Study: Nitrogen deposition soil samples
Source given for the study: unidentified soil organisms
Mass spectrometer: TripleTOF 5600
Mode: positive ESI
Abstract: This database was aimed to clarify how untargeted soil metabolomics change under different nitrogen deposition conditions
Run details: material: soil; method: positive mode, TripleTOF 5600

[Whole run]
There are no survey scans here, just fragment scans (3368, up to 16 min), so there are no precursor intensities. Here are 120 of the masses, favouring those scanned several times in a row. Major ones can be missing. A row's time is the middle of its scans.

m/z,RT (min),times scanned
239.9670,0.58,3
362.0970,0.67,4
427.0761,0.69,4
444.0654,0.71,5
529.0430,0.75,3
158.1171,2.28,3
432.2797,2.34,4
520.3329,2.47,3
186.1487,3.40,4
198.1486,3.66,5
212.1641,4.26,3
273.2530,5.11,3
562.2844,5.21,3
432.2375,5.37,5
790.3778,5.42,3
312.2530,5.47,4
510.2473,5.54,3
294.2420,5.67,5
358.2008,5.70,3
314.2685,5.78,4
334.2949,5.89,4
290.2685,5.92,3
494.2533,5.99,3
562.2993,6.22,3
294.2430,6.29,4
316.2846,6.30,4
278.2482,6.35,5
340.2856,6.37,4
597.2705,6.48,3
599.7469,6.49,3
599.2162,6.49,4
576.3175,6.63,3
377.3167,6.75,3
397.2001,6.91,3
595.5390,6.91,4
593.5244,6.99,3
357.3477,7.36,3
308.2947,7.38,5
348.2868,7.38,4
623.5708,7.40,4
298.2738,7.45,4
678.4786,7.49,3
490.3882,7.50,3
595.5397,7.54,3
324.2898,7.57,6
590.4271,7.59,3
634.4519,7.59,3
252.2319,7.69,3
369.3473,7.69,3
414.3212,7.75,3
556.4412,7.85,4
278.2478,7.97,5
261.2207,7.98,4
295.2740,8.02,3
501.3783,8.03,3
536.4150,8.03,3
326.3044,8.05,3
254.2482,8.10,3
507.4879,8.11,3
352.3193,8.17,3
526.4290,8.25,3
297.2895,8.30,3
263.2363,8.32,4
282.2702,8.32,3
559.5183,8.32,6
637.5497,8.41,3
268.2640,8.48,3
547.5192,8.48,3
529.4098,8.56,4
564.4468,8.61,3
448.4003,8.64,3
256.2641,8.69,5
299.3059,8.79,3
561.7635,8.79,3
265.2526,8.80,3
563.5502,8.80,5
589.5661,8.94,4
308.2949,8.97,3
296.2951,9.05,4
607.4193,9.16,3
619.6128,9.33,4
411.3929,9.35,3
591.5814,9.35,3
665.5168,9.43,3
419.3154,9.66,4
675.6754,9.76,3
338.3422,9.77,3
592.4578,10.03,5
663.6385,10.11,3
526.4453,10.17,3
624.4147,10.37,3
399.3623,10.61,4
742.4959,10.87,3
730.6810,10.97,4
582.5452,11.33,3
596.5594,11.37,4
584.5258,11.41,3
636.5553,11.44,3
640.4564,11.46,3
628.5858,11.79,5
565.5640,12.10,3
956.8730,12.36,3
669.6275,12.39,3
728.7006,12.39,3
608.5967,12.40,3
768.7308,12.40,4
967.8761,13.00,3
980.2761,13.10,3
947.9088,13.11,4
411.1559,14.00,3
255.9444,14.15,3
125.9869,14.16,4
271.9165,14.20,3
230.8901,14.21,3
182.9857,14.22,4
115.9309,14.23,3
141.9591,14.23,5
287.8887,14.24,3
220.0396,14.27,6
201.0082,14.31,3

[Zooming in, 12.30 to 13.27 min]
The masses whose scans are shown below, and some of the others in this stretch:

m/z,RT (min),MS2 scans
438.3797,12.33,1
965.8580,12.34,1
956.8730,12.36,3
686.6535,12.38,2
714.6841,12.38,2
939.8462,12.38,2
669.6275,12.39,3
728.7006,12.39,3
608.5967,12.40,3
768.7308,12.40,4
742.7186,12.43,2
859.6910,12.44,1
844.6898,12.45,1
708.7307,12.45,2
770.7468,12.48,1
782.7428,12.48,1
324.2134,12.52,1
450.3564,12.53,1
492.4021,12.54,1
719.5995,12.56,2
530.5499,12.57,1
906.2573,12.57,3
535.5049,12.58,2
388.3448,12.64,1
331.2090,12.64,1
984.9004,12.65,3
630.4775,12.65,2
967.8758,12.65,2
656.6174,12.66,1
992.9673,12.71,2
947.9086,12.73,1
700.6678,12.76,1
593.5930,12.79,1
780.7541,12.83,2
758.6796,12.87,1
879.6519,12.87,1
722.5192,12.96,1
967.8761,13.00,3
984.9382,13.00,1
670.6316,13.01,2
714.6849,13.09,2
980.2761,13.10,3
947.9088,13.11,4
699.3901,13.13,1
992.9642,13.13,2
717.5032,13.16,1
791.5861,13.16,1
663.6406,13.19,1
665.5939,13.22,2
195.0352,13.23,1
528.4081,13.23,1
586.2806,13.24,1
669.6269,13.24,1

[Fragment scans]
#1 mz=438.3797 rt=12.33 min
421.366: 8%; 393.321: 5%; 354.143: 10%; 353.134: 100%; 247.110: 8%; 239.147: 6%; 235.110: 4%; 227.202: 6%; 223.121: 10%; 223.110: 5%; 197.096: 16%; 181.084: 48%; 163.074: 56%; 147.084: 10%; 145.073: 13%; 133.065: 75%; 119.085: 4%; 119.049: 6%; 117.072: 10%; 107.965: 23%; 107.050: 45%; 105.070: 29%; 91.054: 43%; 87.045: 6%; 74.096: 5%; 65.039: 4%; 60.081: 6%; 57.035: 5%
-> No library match. No confident formula. Low-mass fragments fit 105.070 C8H9+, 87.045 C4H7O2+, 60.081 C3H10N+.

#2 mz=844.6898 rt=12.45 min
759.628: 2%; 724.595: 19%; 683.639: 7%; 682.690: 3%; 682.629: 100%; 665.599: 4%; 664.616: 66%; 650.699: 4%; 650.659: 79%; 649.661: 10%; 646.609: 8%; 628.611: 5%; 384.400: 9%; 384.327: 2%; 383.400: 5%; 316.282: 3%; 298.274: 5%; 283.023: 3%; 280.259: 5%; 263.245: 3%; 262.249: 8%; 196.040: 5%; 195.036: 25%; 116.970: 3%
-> Ion C48H94NO10+, likely [M+H]+ of C48H93NO10; structure open. Confidence 0.82. Likely class: Sphingolipids.
Assigned peaks:
  298.274 C18H36NO2+
  649.661 C47H85+
  650.659 C46H84N+
  683.639 C46H83O3+
  724.595 C39H82NO10+ (loss of C9H12)

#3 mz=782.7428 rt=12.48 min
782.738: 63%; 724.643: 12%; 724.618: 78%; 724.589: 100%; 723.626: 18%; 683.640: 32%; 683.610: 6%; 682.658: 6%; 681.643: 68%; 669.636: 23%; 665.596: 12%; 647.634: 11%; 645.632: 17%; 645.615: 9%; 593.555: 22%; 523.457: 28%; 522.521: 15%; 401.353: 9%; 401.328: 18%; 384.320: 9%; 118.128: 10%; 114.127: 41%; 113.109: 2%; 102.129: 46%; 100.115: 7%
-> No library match. No confident formula. Low-mass fragments fit 114.127 C7H16N+, 102.129 C6H16N+.

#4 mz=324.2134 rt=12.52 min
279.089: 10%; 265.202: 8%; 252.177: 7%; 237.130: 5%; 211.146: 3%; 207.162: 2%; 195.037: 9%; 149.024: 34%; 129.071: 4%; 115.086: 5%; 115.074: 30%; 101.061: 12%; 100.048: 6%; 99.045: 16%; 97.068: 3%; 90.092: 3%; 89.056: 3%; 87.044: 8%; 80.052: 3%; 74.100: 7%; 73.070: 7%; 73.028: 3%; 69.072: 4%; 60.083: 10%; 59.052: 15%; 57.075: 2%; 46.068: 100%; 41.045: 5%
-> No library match. No confident formula. Low-mass fragments fit 101.061 C5H9O2+, 87.044 C4H7O2+.

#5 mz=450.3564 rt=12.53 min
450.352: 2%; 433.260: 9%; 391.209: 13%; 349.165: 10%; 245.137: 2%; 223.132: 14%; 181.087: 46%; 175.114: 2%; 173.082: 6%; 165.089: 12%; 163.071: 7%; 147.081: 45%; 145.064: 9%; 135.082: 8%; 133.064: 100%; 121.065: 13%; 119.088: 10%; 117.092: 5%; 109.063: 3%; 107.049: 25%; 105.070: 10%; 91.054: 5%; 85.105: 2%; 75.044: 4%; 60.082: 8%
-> Ion formula probably C27H48NO4+. Confidence 0.53.
Assigned peaks:
  60.082 C3H10N+
  91.054 C7H7+
  105.070 C8H9+
  107.049 C7H7O+
  117.092 C6H13O2+
  121.065 C8H9O+
  133.064 C9H9O+
  145.064 C10H9O+
  147.081 C10H11O+
  173.082 C8H13O4+
  181.087 C10H13O3+
  223.132 C13H19O3+

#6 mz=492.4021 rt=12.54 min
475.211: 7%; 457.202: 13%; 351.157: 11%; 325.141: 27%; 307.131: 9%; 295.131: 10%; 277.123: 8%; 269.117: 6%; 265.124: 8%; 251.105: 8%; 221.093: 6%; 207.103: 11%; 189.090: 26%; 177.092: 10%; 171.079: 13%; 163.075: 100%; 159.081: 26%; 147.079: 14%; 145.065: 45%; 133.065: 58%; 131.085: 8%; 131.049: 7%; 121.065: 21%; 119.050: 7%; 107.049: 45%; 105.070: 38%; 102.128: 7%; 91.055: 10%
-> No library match. Candidate ion formulas, none certain: C30H54NO4+, score 0.39. Low-mass fragments fit 105.070 C8H9+, 102.128 C6H16N+, 91.055 C7H7+.

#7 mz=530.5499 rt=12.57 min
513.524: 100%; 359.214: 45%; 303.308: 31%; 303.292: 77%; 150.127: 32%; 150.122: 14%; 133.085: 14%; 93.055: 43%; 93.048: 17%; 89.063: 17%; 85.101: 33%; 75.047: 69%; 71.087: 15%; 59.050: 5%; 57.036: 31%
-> Probably MG O-30:0, C33H68O3, as [M+NH4]+. Confidence 0.70.
Assigned peaks:
  59.050 C3H7O+
  71.087 C5H11+
  85.101 C6H13+
  93.055 C3H9O3+
  303.292 C18H39O3+
  513.524 C33H69O3+ (loss of NH3)

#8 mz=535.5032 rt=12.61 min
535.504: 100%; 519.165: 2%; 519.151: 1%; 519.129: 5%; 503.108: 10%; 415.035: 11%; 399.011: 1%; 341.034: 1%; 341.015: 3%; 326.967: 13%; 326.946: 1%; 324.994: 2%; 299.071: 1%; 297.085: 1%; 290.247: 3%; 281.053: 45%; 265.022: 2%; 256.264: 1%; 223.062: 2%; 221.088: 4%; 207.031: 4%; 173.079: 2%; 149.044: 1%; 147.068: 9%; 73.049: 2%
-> Comes out with scan 7, and together they fit one molecule, C33H68O3, as [M+NH4]+ there and [M+Na]+ here. Without that clue: Likely siloxane background ion. Confidence 0.95.

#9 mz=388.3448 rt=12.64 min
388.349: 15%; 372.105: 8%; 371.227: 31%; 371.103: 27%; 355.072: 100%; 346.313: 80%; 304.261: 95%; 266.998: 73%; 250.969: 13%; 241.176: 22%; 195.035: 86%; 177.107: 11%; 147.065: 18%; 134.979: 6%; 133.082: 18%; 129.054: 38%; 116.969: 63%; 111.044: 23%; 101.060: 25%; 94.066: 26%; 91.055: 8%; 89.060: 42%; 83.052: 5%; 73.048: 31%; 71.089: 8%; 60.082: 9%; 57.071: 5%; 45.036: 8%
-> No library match. No confident formula. Low-mass fragments fit 94.066 C6H8N+, 91.055 C7H7+, 89.060 C4H9O2+, 57.071 C4H9+.

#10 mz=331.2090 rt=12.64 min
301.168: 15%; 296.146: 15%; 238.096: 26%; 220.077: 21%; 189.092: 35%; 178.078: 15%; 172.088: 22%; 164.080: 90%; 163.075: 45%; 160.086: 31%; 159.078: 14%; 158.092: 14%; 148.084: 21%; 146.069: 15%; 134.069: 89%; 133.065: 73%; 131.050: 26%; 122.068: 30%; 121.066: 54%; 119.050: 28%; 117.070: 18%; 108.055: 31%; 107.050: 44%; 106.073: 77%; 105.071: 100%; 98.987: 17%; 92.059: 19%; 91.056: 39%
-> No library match. No confident formula. Low-mass fragments fit 117.070 C9H9+, 105.071 C8H9+.

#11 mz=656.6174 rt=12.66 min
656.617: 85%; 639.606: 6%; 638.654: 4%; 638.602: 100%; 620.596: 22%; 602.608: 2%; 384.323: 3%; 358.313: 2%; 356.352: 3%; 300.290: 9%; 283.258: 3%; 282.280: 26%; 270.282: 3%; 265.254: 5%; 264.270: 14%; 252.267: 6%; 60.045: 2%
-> Ion formula C40H82NO5+; adduct and structure open.

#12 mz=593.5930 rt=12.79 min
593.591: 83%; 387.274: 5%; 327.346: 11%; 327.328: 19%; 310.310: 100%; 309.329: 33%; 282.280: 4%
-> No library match. Candidate ion formulas, none certain: C38H77N2O2+, score 0.12.

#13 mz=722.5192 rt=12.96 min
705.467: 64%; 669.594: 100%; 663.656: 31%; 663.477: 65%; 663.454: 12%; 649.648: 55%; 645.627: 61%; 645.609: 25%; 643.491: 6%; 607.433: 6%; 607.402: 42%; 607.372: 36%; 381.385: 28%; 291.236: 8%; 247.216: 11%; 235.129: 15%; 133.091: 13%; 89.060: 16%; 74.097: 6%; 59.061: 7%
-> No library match. No confident formula. Low-mass fragments fit 89.060 C4H9O2+, 74.097 C4H12N+, 59.061 C2H7N2+.

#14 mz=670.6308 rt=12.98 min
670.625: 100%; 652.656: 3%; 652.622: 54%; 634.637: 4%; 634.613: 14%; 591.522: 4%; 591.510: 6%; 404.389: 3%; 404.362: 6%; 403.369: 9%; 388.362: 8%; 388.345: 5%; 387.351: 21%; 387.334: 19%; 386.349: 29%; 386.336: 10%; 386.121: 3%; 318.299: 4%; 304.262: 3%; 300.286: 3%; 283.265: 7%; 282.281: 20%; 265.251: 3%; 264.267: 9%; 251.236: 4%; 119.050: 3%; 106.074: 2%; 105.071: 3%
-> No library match. No confident formula. Losses from the precursor: H2O to 652.622, 2 H2O to 634.613. Low-mass fragments fit 105.071 C8H9+.

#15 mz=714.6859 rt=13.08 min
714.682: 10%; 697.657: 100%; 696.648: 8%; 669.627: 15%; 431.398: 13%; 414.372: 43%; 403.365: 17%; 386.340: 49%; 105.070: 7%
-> Ion C46H88N3O2+, likely [M+NH4]+ of C46H84N2O2; structure open. Confidence 0.74.
Candidates for C46H84N2O2 [M+NH4]+, with the chance of each:
  CCCCCCCCCCCCCCCCCCCC(=O)NCc1cccc(CNC(=O)CCCCCCCCCCCCCCCCC)c1 (in silico) 0.16
  something else 0.84
Assigned peaks:
  105.070 C8H9+
  386.340 C26H44NO+
  414.372 C28H48NO+
  431.398 C28H51N2O+
  669.627 C44H81N2O2+ (loss of C2H7N)
  697.657 C46H85N2O2+ (loss of NH3)
  714.682 precursor

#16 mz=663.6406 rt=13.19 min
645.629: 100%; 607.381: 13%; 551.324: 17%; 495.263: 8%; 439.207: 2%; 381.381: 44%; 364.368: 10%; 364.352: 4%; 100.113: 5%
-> Ion C42H83N2O3+, likely [M+H]+ of C42H82N2O3; structure open. Confidence 0.74.
Candidates, with the chance of each:
  CCCCCCC(O)CCCCCCCCCCC(=O)NCCCCCCNC(=O)CCCCCCCCCCC(O)CCCCCC as [M+H-H2O]+ 0.06
  CCCCCCCCC=CCCCCCCCC(=O)NCCCCCCNC(=O)CCCCCCCCCCC(O)CCCCCC as [M+H]+ (in silico) 0.06
  something else 0.88
Assigned peaks:
  100.113 C6H14N+
  381.381 C24H49N2O+
  645.629 C42H81N2O2+ (loss of H2O)

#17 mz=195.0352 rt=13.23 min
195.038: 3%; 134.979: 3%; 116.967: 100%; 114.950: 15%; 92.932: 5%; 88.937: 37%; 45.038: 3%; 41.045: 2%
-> Likely inorganic or metal-containing ion. Confidence 0.80.

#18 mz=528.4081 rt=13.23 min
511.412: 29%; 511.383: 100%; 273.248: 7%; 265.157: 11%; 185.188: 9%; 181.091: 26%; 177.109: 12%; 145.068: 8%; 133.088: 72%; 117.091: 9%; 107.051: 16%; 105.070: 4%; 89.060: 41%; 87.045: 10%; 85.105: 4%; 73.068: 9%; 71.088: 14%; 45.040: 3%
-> Ion formula probably C26H58NO9+. This scan alone may not settle the call. Confidence 0.74.
Assigned peaks:
  87.045 C4H7O2+
  89.060 C4H9O2+
  105.070 C8H9+
  117.091 C6H13O2+
  511.383 C26H55O9+ (loss of NH3)

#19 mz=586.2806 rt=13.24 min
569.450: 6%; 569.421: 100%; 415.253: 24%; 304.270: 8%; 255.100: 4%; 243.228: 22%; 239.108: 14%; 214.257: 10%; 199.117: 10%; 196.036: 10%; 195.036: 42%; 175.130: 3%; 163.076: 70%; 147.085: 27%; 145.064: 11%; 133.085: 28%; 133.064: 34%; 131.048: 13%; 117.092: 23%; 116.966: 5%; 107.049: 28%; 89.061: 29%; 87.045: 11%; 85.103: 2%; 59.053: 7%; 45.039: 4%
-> Ion formula probably C35H40NO7+. Confidence 0.65.
Assigned peaks:
  87.045 C4H7O2+
  107.049 C7H7O+
  117.092 C6H13O2+
  131.048 C9H7O+
  145.064 C10H9O+
  163.076 C10H11O2+
  239.108 C16H15O2+

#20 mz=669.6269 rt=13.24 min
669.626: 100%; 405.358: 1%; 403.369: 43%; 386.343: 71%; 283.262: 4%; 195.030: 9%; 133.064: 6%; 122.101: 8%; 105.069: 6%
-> Tentatively CCCCCCCCCCCCCCCCCC(=O)NCc1cccc(CNC(=O)CCCCCCCCCCCCCCCCC)c1 or a related isomer (C44H80N2O2, [M+H]+). Confidence 0.57.
Assigned peaks:
  105.069 C8H9+
  133.064 C9H9O+
  283.262 C18H35O2+
  386.343 C26H44NO+
  403.369 C26H47N2O+
  669.626 precursor

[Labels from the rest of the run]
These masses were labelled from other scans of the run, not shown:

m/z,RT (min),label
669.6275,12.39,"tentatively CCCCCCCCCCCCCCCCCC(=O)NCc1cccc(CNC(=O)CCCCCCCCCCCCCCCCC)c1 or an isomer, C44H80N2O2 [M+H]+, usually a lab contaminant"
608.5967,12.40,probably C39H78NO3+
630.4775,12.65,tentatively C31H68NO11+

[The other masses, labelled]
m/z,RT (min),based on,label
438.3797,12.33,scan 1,no label
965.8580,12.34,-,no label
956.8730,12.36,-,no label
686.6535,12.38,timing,"probably [M+NH4]+ of the molecule that gives 669.6275 (C44H80N2O2), usually a lab contaminant"
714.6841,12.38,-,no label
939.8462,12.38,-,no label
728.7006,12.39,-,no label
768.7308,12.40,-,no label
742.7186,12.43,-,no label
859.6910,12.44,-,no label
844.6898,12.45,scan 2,probably C48H93NO10 [M+H]+
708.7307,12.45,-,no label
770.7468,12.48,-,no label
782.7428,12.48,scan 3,no label
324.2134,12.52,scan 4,no label
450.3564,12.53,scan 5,tentatively C27H48NO4+
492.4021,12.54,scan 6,no label
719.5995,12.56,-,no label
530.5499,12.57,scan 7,"likely MG O-30:0, C33H68O3 [M+NH4]+"
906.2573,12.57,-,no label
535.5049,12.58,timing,probably [M+Na]+ of the molecule that gives 530.5499 (likely MG O-30:0)
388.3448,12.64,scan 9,no label
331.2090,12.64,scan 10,no label
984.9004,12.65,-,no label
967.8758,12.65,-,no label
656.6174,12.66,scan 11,probably C40H82NO5+
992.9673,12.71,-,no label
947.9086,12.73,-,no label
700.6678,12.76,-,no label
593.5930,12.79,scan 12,no label
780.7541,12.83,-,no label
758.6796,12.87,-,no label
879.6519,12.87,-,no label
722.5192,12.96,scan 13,no label
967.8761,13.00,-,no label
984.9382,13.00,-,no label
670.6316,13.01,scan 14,no label
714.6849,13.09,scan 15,probably C46H84N2O2 [M+NH4]+
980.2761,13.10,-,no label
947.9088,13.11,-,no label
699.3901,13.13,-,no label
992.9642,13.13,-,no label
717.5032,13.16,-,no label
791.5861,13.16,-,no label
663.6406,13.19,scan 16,probably C42H82N2O3 [M+H]+
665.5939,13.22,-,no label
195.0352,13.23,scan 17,probably an inorganic or metal-containing ion
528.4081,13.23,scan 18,tentatively C26H58NO9+
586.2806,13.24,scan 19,tentatively C35H40NO7+
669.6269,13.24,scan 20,"tentatively CCCCCCCCCCCCCCCCCC(=O)NCc1cccc(CNC(=O)CCCCCCCCCCCCCCCCC)c1 or an isomer, C44H80N2O2 [M+H]+, usually a lab contaminant"

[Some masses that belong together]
- At 12.39 min, 2 masses probably come from one molecule, tentatively CCCCCCCCCCCCCCCCCC(=O)NCc1cccc(CNC(=O)CCCCCCCCCCCCCCCCC)c1 or an isomer (C44H80N2O2), usually a lab contaminant: 669.6275 [M+H]+ and 686.6535 [M+NH4]+.
- At 12.57 min, 2 masses probably come from one molecule, likely MG O-30:0 (C33H68O3): 530.5499 [M+NH4]+ and 535.5049 [M+Na]+.